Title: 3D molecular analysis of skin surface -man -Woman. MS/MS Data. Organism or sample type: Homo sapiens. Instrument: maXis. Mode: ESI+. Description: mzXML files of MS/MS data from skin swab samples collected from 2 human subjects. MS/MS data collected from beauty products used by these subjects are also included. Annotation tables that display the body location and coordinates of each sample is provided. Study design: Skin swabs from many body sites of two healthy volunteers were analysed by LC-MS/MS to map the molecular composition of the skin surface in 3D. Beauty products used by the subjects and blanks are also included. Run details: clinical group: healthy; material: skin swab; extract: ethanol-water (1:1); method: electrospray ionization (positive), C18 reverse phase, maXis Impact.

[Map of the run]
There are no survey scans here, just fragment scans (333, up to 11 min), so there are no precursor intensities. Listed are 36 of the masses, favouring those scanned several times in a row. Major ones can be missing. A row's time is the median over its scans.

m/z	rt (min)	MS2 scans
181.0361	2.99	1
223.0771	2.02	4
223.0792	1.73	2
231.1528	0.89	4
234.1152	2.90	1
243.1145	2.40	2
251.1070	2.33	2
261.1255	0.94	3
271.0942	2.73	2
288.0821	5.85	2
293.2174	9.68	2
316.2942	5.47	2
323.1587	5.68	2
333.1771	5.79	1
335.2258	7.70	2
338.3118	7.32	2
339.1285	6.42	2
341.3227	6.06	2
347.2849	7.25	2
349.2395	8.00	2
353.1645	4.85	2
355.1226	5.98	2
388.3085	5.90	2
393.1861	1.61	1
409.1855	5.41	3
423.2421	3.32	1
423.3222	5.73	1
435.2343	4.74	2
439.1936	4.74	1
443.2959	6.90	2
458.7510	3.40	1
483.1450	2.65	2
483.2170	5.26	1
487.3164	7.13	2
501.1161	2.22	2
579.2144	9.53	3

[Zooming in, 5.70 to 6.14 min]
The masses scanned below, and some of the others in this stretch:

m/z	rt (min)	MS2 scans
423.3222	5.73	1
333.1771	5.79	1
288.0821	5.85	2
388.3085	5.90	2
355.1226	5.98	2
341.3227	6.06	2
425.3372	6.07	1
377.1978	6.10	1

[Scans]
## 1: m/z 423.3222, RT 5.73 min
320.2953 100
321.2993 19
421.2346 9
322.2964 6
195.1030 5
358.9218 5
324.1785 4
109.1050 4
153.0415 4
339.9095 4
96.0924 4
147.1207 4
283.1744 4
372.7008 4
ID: Ion formula probably C24H43N2O4+.
Assigned peaks:
  195.1030 C11H15O3+
  320.2953 C21H38NO+

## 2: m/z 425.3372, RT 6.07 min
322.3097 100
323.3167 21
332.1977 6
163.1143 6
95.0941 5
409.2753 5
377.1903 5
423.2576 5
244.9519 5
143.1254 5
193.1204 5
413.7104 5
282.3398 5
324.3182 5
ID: Ion formula probably C24H45N2O4+.
Assigned peaks:
  193.1204 C12H17O2+
  322.3097 C21H40NO+

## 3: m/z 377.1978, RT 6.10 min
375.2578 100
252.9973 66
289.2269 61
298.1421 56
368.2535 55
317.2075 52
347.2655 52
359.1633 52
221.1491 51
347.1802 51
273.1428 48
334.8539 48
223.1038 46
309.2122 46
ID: Ion formula probably C16H34NaO6S+. This scan alone may not settle the call. Much of the strong signal is not assigned to this ion.

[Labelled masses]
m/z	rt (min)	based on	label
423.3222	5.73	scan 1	tentatively C24H43N2O4+
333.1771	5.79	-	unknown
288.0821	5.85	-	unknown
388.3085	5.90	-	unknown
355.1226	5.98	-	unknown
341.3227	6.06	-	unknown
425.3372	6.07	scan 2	tentatively C24H45N2O4+
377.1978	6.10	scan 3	tentatively C16H34NaO6S+ (the spectrum may be mixed)